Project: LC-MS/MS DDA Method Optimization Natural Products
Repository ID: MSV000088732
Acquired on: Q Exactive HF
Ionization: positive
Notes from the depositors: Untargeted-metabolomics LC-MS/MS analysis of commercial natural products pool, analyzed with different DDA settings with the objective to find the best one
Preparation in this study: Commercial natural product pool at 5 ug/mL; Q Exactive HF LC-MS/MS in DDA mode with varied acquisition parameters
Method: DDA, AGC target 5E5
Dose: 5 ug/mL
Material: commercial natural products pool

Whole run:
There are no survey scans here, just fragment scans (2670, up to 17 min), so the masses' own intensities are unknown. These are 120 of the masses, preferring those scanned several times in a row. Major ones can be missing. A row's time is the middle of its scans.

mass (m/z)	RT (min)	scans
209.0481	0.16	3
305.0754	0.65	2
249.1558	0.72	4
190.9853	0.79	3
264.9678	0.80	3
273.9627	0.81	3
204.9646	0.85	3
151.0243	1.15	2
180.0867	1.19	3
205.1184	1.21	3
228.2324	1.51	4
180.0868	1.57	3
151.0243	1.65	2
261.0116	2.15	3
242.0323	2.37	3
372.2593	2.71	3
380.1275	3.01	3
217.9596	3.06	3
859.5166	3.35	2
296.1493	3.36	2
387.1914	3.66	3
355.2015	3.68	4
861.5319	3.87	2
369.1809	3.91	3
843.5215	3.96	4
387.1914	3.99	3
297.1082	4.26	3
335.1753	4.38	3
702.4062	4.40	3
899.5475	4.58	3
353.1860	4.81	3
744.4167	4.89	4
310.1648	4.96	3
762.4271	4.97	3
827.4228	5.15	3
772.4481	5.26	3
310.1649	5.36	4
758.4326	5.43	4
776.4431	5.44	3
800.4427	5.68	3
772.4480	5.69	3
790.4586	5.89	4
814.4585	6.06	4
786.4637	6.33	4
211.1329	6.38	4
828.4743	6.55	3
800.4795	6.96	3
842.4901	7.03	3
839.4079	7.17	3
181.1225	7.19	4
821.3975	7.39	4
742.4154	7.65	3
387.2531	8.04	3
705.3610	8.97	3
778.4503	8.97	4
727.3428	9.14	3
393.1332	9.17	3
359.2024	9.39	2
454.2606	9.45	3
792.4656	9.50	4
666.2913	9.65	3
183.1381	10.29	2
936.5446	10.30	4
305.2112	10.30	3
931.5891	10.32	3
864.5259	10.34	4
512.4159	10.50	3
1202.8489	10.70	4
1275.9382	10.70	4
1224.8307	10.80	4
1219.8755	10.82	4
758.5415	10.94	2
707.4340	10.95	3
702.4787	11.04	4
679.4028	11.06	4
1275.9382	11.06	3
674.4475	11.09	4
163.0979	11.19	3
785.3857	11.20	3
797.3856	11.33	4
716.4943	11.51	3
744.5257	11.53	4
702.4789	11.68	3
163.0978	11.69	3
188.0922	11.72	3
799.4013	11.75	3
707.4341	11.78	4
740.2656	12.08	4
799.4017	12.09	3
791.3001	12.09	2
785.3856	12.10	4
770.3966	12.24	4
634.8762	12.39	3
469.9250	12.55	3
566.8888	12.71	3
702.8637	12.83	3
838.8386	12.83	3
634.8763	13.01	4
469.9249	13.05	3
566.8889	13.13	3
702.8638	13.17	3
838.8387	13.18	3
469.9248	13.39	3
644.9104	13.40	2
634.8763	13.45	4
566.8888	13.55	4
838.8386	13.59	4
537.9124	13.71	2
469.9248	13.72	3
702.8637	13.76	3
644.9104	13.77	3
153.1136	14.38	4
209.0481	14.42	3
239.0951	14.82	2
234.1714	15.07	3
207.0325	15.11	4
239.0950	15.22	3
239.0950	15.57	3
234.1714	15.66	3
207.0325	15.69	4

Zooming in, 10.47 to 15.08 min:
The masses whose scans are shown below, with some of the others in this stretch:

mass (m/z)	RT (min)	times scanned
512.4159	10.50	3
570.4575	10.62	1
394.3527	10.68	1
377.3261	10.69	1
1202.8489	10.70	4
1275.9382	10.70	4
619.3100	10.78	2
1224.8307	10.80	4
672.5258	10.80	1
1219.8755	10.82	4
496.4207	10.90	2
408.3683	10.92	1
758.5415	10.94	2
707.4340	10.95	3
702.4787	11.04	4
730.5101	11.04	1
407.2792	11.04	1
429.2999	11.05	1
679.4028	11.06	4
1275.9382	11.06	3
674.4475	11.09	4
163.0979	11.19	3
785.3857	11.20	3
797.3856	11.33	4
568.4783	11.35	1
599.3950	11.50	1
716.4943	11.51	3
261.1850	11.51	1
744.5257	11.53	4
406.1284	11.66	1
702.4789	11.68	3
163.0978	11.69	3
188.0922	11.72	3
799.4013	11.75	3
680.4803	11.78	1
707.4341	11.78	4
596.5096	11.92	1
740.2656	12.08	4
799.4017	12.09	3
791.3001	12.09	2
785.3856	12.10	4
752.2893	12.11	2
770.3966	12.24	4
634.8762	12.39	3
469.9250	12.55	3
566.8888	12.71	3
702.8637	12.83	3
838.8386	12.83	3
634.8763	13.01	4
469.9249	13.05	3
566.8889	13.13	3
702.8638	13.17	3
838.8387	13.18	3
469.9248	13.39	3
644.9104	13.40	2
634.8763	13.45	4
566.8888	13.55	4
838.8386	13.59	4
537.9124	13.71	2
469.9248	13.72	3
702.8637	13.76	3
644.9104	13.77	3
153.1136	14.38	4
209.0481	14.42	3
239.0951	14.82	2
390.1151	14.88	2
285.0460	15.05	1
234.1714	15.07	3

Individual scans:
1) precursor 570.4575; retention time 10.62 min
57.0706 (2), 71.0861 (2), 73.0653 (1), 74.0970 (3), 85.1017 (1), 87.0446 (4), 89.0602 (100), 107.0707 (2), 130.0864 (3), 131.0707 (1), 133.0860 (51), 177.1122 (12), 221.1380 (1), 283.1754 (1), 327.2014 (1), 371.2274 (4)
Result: Likely formula C29H60O9 ([M+NH4]+, ion C29H64NO9+). Confidence 0.96. Class: Organooxygen compounds.
Candidates for C29H60O9 [M+NH4]+, with the chance of each:
  26% CCCCCCCCCCCC(C)OCCOCCOCCOCCOCCOCCOCCOCCO
  14% CCCCCCCCCCCCCOCCOCCOCCOCCOCCOCCOCCOCCO
  4% CCCCCCCCCCC(CC)OCCOCCOCCOCCOCCOCCOCCOCCO (in silico)
  3% CCCCCCC(CCCCCC)OCCOCCOCCOCCOCCOCCOCCOCCO (in silico)
  53% other
Peaks:
  87.0446: C4H7O2+
  89.0602: C4H9O2+
  133.0860: C6H13O3+
  177.1122: C8H17O4+

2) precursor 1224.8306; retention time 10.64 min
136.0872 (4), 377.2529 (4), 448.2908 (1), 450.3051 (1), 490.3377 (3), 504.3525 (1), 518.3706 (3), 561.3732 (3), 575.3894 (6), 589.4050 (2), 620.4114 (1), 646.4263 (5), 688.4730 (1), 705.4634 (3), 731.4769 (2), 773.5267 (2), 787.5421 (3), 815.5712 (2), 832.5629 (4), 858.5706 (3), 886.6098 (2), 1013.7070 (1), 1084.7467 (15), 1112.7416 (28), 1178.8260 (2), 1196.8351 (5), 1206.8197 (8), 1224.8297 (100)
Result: Likely formula C62H111N11O12 ([M+Na]+, ion C62H111N11NaO12+). Confidence 1.00.
Peaks:
  136.0872: C7H10N3+
  1084.7467: C54H99N11NaO10+
  1112.7416: C55H99N11NaO11+
  1178.8260: C61H109N11NaO10+ (loss of CH2O2)
  1196.8351: C61H111N11NaO11+ (loss of CO)
  1206.8197: C62H109N11NaO11+ (loss of H2O)
  1224.8297: C62H111N11NaO12+ precursor

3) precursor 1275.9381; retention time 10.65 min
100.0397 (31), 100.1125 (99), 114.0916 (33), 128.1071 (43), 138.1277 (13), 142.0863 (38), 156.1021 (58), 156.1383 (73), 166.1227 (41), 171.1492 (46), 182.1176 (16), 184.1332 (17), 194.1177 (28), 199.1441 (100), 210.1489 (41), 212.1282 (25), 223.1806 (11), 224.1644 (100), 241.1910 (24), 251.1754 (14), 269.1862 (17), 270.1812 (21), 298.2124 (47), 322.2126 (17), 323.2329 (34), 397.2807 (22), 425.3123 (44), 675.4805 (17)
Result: Composition C66H123N12O12+; not identified further. Confidence 0.91.
Peaks:
  100.0397: C4H6NO2+
  100.1125: C6H14N+
  114.0916: C6H12NO+
  128.1071: C7H14NO+
  138.1277: C9H16N+
  142.0863: C7H12NO2+
  156.1021: C8H14NO2+
  156.1383: C9H18NO+
  166.1227: C10H16NO+
  171.1492: C9H19N2O+
  182.1176: C10H16NO2+
  184.1332: C10H18NO2+
  194.1177: C11H16NO2+
  199.1441: C10H19N2O2+
  210.1489: C12H20NO2+
  212.1282: C11H18NO3+
  223.1806: C13H23N2O+
  224.1644: C13H22NO2+
  241.1910: C13H25N2O2+
  251.1754: C14H23N2O2+
  269.1862: C14H25N2O3+
  270.1812: C13H24N3O3+
  298.2124: C15H28N3O3+
  322.2126: C17H28N3O3+
  323.2329: C18H31N2O3+

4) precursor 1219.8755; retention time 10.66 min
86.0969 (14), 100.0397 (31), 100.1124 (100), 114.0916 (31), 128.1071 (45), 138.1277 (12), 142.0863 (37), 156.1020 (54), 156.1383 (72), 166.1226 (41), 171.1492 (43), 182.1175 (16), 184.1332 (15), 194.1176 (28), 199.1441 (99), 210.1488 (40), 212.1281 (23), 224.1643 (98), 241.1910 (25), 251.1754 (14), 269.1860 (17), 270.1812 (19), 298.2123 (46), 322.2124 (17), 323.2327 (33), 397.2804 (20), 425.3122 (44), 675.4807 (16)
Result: Comes out with scan 2, and together they fit one molecule, C62H111N11O12, as [M+Na]+ there and [M+NH4]+ here. So this ion is probably C62H115N12O12+.
Peaks:
  86.0969: C5H12N+
  100.0397: C4H6NO2+
  100.1124: C6H14N+
  114.0916: C6H12NO+
  128.1071: C7H14NO+
  138.1277: C9H16N+
  142.0863: C7H12NO2+
  156.1020: C8H14NO2+
  156.1383: C9H18NO+
  166.1226: C10H16NO+
  171.1492: C9H19N2O+
  182.1175: C10H16NO2+
  184.1332: C10H18NO2+
  194.1176: C11H16NO2+
  199.1441: C10H19N2O2+
  210.1488: C12H20NO2+
  212.1281: C11H18NO3+
  224.1643: C13H22NO2+
  241.1910: C13H25N2O2+
  251.1754: C14H23N2O2+
  269.1860: C14H25N2O3+
  270.1812: C13H24N3O3+
  298.2123: C15H28N3O3+
  322.2124: C17H28N3O3+
  323.2327: C18H31N2O3+

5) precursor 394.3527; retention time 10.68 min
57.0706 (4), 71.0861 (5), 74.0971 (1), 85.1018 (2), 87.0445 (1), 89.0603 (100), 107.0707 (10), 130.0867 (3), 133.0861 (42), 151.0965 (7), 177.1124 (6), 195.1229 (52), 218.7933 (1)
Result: Likely formula C21H44O5 ([M+NH4]+, ion C21H48NO5+). Confidence 0.98. Class: Organooxygen compounds.
Candidates for C21H44O5 [M+NH4]+, with the chance of each:
  13% 2-[2-[2-(2-tridecoxyethoxy)ethoxy]ethoxy]ethanol, CCCCCCCCCCCCCOCCOCCOCCOCCO
  6% 2-[2-[2-(2-tridecan-7-yloxyethoxy)ethoxy]ethoxy]ethanol, CCCCCCC(CCCCCC)OCCOCCOCCOCCO
  4% CCCCCCCCCCCC(C)OCCOCCOCCOCCO (in silico)
  77% other
Peaks:
  57.0706: C4H9+
  71.0861: C5H11+
  107.0707: C4H11O3+
  151.0965: C6H15O4+
  195.1229: C8H19O5+

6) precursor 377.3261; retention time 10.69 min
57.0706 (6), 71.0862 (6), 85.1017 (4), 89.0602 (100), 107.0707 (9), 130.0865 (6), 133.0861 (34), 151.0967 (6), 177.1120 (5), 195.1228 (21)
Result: Appears at about the same time as scan 5, and together they fit one molecule, C21H44O5, as [M+NH4]+ there and [M+H]+ here. Tentatively 2-[2-[2-(2-tridecoxyethoxy)ethoxy]ethoxy]ethanol, CCCCCCCCCCCCCOCCOCCOCCOCCO or a related isomer (C21H44O5, [M+H]+). Confidence 0.58. Class: Organooxygen compounds.
Peaks:
  57.0706: C4H9+
  71.0862: C5H11+
  107.0707: C4H11O3+
  151.0967: C6H15O4+
  195.1228: C8H19O5+

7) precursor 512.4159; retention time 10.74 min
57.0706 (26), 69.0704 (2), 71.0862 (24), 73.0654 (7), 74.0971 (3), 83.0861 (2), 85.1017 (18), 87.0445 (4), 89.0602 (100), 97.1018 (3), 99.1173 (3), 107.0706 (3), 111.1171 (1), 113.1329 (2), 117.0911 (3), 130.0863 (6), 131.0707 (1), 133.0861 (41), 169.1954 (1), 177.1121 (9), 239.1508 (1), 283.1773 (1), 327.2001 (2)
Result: Composition C26H58NO8+; not identified further. Confidence 1.00. Class: Organooxygen compounds.
Peaks:
  57.0706: C4H9+
  71.0862: C5H11+
  73.0654: C4H9O+
  85.1017: C6H13+
  89.0602: C4H9O2+
  133.0861: C6H13O3+
  177.1121: C8H17O4+

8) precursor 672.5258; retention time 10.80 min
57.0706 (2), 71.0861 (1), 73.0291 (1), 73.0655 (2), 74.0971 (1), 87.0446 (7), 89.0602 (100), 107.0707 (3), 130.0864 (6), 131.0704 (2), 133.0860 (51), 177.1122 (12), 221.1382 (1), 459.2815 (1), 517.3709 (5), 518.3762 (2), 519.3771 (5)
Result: Likely formula C34H70O11 ([M+NH4]+, ion C34H74NO11+). Confidence 0.90. Class: Organooxygen compounds.
Candidates for C34H70O11 [M+NH4]+, with the chance of each:
  28% CCCCCCCCCCCCCCOCCOCCOCCOCCOCCOCCOCCOCCOCCOCCO
  5% CCCCCCCCCCCCC(C)OCCOCCOCCOCCOCCOCCOCCOCCOCCOCCO (in silico)
  67% other
Peaks:
  87.0446: C4H7O2+
  89.0602: C4H9O2+
  133.0860: C6H13O3+
  177.1122: C8H17O4+

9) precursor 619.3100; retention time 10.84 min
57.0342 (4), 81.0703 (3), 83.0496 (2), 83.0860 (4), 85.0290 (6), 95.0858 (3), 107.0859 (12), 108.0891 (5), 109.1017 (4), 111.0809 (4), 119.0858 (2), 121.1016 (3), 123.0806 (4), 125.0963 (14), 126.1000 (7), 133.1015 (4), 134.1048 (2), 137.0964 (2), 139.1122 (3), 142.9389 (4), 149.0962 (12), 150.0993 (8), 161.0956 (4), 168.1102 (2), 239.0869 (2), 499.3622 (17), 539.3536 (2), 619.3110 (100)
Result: Losses from the precursor: SO3 to 539.3536. Small ions: 149.0962 C10H13O+, 139.1122 C9H15O+, 137.0964 C9H13O+, 133.1015 C10H13+, 125.0963 C8H13O+, 123.0806 C8H11O+, 121.1016 C9H13+, 119.0858 C9H11+, 111.0809 C7H11O+, 109.1017 C8H13+, 107.0859 C8H11+, 95.0858 C7H11+, 85.0290 C4H5O2+, 83.0860 C6H11+, 83.0496 C5H7O+, 81.0703 C6H9+. Formula: undetermined. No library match.

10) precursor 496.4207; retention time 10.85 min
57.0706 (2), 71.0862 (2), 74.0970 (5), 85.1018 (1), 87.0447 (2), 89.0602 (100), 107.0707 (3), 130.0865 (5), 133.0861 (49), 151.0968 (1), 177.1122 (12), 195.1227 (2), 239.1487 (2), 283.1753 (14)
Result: Likely formula C26H54O7 ([M+NH4]+, ion C26H58NO7+). Confidence 0.91. Class: Organooxygen compounds.
Peaks:
  283.1753: C12H27O7+

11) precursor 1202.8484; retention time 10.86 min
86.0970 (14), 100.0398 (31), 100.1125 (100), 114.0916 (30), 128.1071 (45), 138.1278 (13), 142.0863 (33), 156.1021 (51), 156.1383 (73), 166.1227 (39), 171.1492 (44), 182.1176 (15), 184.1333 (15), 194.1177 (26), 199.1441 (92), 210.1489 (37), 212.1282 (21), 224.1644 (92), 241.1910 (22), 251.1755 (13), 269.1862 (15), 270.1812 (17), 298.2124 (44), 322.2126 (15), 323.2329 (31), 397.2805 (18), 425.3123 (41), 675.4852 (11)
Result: Likely formula C62H111N11O12 ([M+H]+, ion C62H112N11O12+). Confidence 1.00. Class: Peptidomimetics.
Peaks:
  86.0970: C5H12N+
  100.0398: C4H6NO2+
  100.1125: C6H14N+
  114.0916: C6H12NO+
  128.1071: C7H14NO+
  138.1278: C9H16N+
  142.0863: C7H12NO2+
  156.1021: C8H14NO2+
  156.1383: C9H18NO+
  166.1227: C10H16NO+
  171.1492: C9H19N2O+
  182.1176: C10H16NO2+
  184.1333: C10H18NO2+
  194.1177: C11H16NO2+
  199.1441: C10H19N2O2+
  210.1489: C12H20NO2+
  212.1282: C11H18NO3+
  224.1644: C13H22NO2+
  241.1910: C13H25N2O2+
  251.1755: C14H23N2O2+
  269.1862: C14H25N2O3+
  270.1812: C13H24N3O3+
  298.2124: C15H28N3O3+
  322.2126: C17H28N3O3+
  323.2329: C18H31N2O3+

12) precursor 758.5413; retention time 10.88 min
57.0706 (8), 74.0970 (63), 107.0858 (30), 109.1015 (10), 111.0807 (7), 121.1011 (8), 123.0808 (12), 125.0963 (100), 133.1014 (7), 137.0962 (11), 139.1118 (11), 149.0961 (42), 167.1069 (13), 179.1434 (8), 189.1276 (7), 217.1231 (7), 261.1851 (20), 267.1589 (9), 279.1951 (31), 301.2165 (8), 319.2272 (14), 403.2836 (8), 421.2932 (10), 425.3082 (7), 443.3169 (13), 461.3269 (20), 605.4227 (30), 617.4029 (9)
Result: Composition C41H76NO11+; not identified further. Confidence 0.98.
Peaks:
  57.0706: C4H9+
  107.0858: C8H11+
  109.1015: C8H13+
  111.0807: C7H11O+
  121.1011: C9H13+
  123.0808: C8H11O+
  125.0963: C8H13O+
  133.1014: C10H13+
  137.0962: C9H13O+
  139.1118: C9H15O+
  149.0961: C10H13O+
  167.1069: C10H15O2+
  179.1434: C12H19O+
  189.1276: C13H17O+
  217.1231: C14H17O2+
  261.1851: C17H25O2+
  267.1589: C15H23O4+
  279.1951: C17H27O3+
  301.2165: C20H29O2+
  319.2272: C20H31O3+

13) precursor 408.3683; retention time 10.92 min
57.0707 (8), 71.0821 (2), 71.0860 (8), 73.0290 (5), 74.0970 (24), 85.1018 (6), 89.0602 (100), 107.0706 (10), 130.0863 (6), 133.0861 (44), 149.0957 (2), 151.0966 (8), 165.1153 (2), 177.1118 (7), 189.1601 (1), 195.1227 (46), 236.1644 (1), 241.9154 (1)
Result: Composition C22H50NO5+; not identified further. Confidence 0.99. Class: Organooxygen compounds.
Peaks:
  57.0707: C4H9+
  71.0860: C5H11+
  73.0290: C3H5O2+
  85.1018: C6H13+
  107.0706: C4H11O3+
  151.0966: C6H15O4+
  195.1227: C8H19O5+

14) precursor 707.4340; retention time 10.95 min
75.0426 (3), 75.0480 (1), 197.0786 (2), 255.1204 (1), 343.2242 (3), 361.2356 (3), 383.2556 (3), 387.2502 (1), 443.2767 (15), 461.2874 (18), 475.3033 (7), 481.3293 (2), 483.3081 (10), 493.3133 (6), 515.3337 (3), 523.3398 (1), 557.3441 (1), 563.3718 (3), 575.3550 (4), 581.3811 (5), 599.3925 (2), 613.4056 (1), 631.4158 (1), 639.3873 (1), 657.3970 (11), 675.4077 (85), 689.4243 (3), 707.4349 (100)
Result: Likely formula C37H64O11 ([M+Na]+, ion C37H64NaO11+). Confidence 0.99. Class: Fatty Acyls.
Peaks:
  443.2767: C25H40NaO5+
  461.2874: C25H42NaO6+
  475.3033: C26H44NaO6+
  483.3081: C28H44NaO5+
  493.3133: C26H46NaO7+
  575.3550: C31H52NaO8+
  675.4077: C36H60NaO10+ (loss of CH4O)
  707.4349: C37H64NaO11+ precursor

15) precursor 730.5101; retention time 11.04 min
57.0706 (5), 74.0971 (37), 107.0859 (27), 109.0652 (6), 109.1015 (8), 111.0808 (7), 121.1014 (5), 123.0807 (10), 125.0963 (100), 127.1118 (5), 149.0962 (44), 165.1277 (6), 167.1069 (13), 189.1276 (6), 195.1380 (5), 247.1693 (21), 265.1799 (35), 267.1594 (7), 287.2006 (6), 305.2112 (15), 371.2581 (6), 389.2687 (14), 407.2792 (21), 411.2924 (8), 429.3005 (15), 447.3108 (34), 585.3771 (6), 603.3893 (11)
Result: Composition C39H72NO11+; not identified further. Confidence 0.95.
Peaks:
  57.0706: C4H9+
  107.0859: C8H11+
  109.0652: C7H9O+
  109.1015: C8H13+
  111.0808: C7H11O+
  121.1014: C9H13+
  123.0807: C8H11O+
  125.0963: C8H13O+
  127.1118: C8H15O+
  149.0962: C10H13O+
  165.1277: C11H17O+
  167.1069: C10H15O2+
  189.1276: C13H17O+
  195.1380: C12H19O2+
  247.1693: C16H23O2+
  265.1799: C16H25O3+
  267.1594: C15H23O4+
  287.2006: C19H27O2+
  305.2112: C19H29O3+
  371.2581: C24H35O3+
  389.2687: C24H37O4+
  407.2792: C24H39O5+

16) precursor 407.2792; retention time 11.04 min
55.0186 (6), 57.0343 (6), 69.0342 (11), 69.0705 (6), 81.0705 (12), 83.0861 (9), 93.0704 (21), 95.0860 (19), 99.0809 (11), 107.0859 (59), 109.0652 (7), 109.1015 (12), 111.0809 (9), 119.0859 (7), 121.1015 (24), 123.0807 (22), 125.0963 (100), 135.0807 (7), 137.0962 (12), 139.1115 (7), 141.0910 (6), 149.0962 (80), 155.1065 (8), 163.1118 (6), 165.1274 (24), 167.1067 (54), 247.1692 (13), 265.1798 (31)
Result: Composition C24H39O5+; not identified further. Confidence 0.99.
Peaks:
  55.0186: C3H3O+
  57.0343: C3H5O+
  69.0342: C4H5O+
  69.0705: C5H9+
  81.0705: C6H9+
  83.0861: C6H11+
  93.0704: C7H9+
  95.0860: C7H11+
  99.0809: C6H11O+
  107.0859: C8H11+
  109.0652: C7H9O+
  109.1015: C8H13+
  111.0809: C7H11O+
  119.0859: C9H11+
  121.1015: C9H13+
  123.0807: C8H11O+
  125.0963: C8H13O+
  135.0807: C9H11O+
  137.0962: C9H13O+
  139.1115: C9H15O+
  141.0910: C8H13O2+
  149.0962: C10H13O+
  155.1065: C9H15O2+
  163.1118: C11H15O+
  165.1274: C11H17O+
  167.1067: C10H15O2+
  247.1692: C16H23O2+
  265.1798: C16H25O3+

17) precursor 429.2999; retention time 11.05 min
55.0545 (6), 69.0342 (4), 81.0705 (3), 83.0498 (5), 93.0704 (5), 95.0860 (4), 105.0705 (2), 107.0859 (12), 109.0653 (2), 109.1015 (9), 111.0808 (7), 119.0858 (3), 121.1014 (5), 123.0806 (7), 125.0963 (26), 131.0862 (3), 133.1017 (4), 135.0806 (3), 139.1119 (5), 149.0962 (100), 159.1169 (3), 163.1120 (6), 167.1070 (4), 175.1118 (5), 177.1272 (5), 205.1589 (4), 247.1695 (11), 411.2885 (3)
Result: Composition C27H41O4+; not identified further. Confidence 0.99.
Peaks:
  55.0545: C4H7+
  69.0342: C4H5O+
  83.0498: C5H7O+
  93.0704: C7H9+
  95.0860: C7H11+
  107.0859: C8H11+
  109.1015: C8H13+
  111.0808: C7H11O+
  121.1014: C9H13+
  123.0806: C8H11O+
  125.0963: C8H13O+
  139.1119: C9H15O+
  149.0962: C10H13O+
  163.1120: C11H15O+
  175.1118: C12H15O+
  177.1272: C12H17O+
  247.1695: C16H23O2+

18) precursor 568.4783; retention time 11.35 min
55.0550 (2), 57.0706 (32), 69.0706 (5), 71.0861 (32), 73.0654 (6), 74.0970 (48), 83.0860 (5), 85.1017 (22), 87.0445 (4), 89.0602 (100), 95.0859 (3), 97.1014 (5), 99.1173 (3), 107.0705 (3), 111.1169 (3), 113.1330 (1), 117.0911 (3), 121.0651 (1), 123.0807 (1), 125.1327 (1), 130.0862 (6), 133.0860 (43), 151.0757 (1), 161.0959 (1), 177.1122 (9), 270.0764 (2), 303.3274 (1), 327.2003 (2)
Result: Composition C30H66NO8+; not identified further. Confidence 1.00.
Peaks:
  57.0706: C4H9+
  69.0706: C5H9+
  71.0861: C5H11+
  73.0654: C4H9O+
  83.0860: C6H11+
  85.1017: C6H13+
  87.0445: C4H7O2+
  97.1014: C7H13+

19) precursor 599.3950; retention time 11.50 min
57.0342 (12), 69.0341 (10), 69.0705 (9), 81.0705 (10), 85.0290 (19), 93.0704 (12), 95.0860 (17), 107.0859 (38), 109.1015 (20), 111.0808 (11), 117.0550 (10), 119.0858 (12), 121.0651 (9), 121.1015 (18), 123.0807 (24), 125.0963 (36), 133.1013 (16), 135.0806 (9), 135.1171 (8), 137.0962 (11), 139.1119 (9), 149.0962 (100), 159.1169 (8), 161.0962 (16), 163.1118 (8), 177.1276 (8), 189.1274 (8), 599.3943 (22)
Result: Composition C36H55O7+; not identified further. Confidence 0.98.
Peaks:
  57.0342: C3H5O+
  69.0341: C4H5O+
  69.0705: C5H9+
  81.0705: C6H9+
  85.0290: C4H5O2+
  93.0704: C7H9+
  95.0860: C7H11+
  107.0859: C8H11+
  109.1015: C8H13+
  111.0808: C7H11O+
  117.0550: C5H9O3+
  119.0858: C9H11+
  121.0651: C8H9O+
  121.1015: C9H13+
  123.0807: C8H11O+
  125.0963: C8H13O+
  133.1013: C10H13+
  135.0806: C9H11O+
  135.1171: C10H15+
  137.0962: C9H13O+
  139.1119: C9H15O+
  149.0962: C10H13O+
  159.1169: C12H15+
  161.0962: C11H13O+
  163.1118: C11H15O+
  177.1276: C12H17O+
  189.1274: C13H17O+
  599.3943: C36H55O7+ precursor

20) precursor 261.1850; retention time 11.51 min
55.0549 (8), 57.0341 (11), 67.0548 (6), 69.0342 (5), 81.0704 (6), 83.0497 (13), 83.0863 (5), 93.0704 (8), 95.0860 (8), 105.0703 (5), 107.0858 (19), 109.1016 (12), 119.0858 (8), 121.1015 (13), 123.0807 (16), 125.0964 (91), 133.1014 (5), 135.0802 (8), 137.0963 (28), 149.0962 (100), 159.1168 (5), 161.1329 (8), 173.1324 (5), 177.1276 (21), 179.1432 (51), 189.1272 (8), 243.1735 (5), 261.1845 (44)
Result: Composition C17H25O2+; not identified further. Confidence 0.99.
Peaks:
  55.0549: C4H7+
  57.0341: C3H5O+
  67.0548: C5H7+
  69.0342: C4H5O+
  81.0704: C6H9+
  83.0497: C5H7O+
  83.0863: C6H11+
  93.0704: C7H9+
  95.0860: C7H11+
  105.0703: C8H9+
  107.0858: C8H11+
  109.1016: C8H13+
  119.0858: C9H11+
  121.1015: C9H13+
  123.0807: C8H11O+
  125.0964: C8H13O+
  133.1014: C10H13+
  135.0802: C9H11O+
  137.0963: C9H13O+
  149.0962: C10H13O+
  159.1168: C12H15+
  161.1329: C12H17+
  173.1324: C13H17+ (loss of C4H8O2)
  177.1276: C12H17O+ (loss of C5H8O)
  179.1432: C12H19O+ (loss of C5H6O)
  189.1272: C13H17O+ (loss of C4H8O)
  261.1845: C17H25O2+ precursor

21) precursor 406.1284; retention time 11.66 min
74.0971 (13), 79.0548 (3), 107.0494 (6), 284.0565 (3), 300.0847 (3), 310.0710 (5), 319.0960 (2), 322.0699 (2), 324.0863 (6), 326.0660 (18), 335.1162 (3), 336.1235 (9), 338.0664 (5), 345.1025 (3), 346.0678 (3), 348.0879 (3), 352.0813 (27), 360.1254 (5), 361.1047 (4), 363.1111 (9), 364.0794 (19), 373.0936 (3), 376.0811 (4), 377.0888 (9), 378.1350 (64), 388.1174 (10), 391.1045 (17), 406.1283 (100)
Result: Tentative composition C23H20NO6+. Confidence 0.81.
Peaks:
  107.0494: C7H7O+
  284.0565: C15H10NO5+
  310.0710: C17H12NO5+ (loss of C6H8O)
  324.0863: C18H14NO5+ (loss of C5H6O)
  326.0660: C17H12NO6+ (loss of C6H8)
  336.1235: C20H18NO4+ (loss of C3H2O2)
  338.0664: C18H12NO6+ (loss of C5H8)
  348.0879: C20H14NO5+ (loss of C3H6O)
  352.0813: C19H14NO6+ (loss of C4H6)
  363.1111: C21H17NO5+•
  376.0811: C21H14NO6+ (loss of C2H6)
  378.1350: C22H20NO5+ (loss of CO)
  388.1174: C23H18NO5+ (loss of H2O)
  391.1045: C22H17NO6+•
  406.1283: C23H20NO6+ precursor

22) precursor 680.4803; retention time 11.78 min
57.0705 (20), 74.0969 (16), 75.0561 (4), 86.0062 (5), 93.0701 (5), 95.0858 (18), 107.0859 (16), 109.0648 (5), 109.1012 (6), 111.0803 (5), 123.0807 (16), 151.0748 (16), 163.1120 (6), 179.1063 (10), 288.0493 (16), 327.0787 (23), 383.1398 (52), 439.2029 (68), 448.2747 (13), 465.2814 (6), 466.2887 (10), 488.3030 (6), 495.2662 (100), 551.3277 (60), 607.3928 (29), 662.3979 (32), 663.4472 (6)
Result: Tentatively Tris(2,4-di-tert-butylphenyl)phosphate, CC(C)(C)c1ccc(OP(=O)(Oc2ccc(C(C)(C)C)cc2C(C)(C)C)Oc2ccc(C(C)(C)C)cc2C(C)(C)C)c(C(C)(C)C)c1 or a related isomer (C42H63O4P, [M+NH4]+). Confidence 0.58.
Candidates for C42H63O4P [M+NH4]+, with the chance of each:
  44% Tris(2,4-di-tert-butylphenyl)phosphate, CC(C)(C)c1ccc(OP(=O)(Oc2ccc(C(C)(C)C)cc2C(C)(C)C)Oc2ccc(C(C)(C)C)cc2C(C)(C)C)c(C(C)(C)C)c1
  56% other
Peaks:
  57.0705: C4H9+
  93.0701: C7H9+
  95.0858: C7H11+
  107.0859: C8H11+
  109.0648: C7H9O+
  109.1012: C8H13+
  111.0803: C7H11O+
  123.0807: C8H11O+
  163.1120: C11H15O+
  327.0787: C18H16O4P+
  439.2029: C26H32O4P+
  448.2747: C26H41O4P+•
  495.2662: C30H40O4P+
  551.3277: C34H48O4P+
  607.3928: C38H56O4P+ (loss of C4H11N)

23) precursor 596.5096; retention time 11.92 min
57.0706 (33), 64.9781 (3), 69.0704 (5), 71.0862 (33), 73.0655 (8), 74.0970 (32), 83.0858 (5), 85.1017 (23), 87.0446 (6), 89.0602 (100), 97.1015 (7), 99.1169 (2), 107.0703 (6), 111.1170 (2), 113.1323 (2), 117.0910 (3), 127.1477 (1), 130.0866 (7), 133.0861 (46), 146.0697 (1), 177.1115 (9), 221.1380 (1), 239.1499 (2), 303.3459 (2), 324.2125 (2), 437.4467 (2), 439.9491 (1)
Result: Composition C32H70NO8+; not identified further. Confidence 0.99. Class: Organooxygen compounds.
Peaks:
  57.0706: C4H9+
  69.0704: C5H9+
  71.0862: C5H11+
  73.0655: C4H9O+
  83.0858: C6H11+
  85.1017: C6H13+
  87.0446: C4H7O2+
  97.1015: C7H13+
  107.0703: C4H11O3+

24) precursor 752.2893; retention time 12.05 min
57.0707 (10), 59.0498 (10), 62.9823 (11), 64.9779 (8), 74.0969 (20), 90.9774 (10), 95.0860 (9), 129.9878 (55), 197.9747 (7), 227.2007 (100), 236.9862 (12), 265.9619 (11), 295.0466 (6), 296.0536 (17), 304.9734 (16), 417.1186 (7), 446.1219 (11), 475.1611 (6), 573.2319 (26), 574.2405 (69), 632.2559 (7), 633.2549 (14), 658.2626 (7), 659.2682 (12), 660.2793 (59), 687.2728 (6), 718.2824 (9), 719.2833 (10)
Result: Small ions: 95.0860 C7H11+, 74.0969 C4H12N+. Tentative formulas, best first: C37H47NNaO14+ 0.13. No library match.

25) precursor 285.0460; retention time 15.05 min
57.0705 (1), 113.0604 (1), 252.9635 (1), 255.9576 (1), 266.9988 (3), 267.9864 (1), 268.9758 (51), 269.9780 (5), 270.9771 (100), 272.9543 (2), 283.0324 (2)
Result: Reads as inorganic or metal-containing ion. Confidence 0.80.

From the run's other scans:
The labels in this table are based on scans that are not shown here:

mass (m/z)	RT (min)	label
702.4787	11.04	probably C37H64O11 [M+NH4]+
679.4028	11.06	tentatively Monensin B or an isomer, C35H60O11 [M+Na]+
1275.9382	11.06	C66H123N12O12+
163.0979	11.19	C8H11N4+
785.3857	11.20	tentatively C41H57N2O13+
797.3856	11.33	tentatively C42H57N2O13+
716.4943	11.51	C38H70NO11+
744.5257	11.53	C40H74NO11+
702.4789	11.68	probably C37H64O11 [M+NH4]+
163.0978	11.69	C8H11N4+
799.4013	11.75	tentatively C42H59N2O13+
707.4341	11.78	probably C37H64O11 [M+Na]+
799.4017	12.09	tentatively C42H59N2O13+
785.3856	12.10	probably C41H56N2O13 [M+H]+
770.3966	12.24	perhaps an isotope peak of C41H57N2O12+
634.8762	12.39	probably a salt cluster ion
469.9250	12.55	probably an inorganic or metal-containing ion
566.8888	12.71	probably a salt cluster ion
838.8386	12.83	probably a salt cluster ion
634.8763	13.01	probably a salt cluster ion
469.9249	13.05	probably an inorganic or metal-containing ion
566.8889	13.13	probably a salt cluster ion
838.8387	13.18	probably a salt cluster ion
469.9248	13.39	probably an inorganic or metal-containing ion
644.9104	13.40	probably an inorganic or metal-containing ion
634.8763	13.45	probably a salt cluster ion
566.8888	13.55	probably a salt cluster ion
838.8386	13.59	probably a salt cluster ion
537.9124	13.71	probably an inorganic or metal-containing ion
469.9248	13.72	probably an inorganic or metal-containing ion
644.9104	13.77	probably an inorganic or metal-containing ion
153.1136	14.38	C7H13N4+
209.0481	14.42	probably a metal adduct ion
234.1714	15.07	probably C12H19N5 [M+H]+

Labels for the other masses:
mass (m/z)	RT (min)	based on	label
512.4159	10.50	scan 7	C26H58NO8+, in a PEG-type series, so probably a contaminant
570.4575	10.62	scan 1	probably C29H60O9 [M+NH4]+, in a PEG-type series, so probably a contaminant
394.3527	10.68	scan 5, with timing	probably [M+NH4]+ of the molecule that gives 377.3261 (C21H44O5), usually a lab contaminant
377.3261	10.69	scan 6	tentatively 2-[2-[2-(2-tridecoxyethoxy)ethoxy]ethoxy]ethanol or an isomer, C21H44O5 [M+H]+, usually a lab contaminant
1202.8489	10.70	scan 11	probably C62H111N11O12 [M+H]+
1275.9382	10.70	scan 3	C66H123N12O12+
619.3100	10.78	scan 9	unlabelled
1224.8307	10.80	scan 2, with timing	probably [M+Na]+ of the molecule that gives 1219.8755 (C62H111N11O12)
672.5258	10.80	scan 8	probably C34H70O11 [M+NH4]+
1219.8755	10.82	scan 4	probably C62H111N11O12 [M+NH4]+
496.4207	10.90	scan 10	probably C26H54O7 [M+NH4]+
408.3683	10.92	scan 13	C22H50NO5+
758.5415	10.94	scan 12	C41H76NO11+
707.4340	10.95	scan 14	probably C37H64O11 [M+Na]+
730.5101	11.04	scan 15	C39H72NO11+
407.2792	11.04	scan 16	C24H39O5+
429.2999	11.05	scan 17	C27H41O4+
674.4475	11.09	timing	probably [M+NH4]+ of the molecule that gives 679.4028 (tentatively Monensin B or an isomer)
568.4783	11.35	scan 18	C30H66NO8+, in a PEG-type series, so probably a contaminant
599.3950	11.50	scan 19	C36H55O7+
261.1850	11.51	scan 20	C17H25O2+
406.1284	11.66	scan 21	tentatively C23H20NO6+
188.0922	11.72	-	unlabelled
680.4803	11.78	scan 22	tentatively Tris(2,4-di-tert-butylphenyl)phosphate or an isomer, C42H63O4P [M+NH4]+, usually a lab contaminant
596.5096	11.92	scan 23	C32H70NO8+
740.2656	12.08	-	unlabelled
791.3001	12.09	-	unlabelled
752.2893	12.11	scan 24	unlabelled
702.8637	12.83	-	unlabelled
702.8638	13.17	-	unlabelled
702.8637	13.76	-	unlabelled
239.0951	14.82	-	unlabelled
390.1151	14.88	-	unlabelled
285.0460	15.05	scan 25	probably an inorganic or metal-containing ion

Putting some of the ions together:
- At 10.69 min, 2 masses probably come from one molecule, tentatively 2-[2-[2-(2-tridecoxyethoxy)ethoxy]ethoxy]ethanol or an isomer (C21H44O5), usually a lab contaminant: 377.3261 [M+H]+ and 394.3527 [M+NH4]+.
- At 10.82 min, 2 masses probably come from one molecule, C62H111N11O12: 1219.8755 [M+NH4]+ and 1224.8307 [M+Na]+.
- At 11.06 min, 2 masses probably come from one molecule, tentatively Monensin B or an isomer (C35H60O11): 679.4028 [M+Na]+ and 674.4475 [M+NH4]+.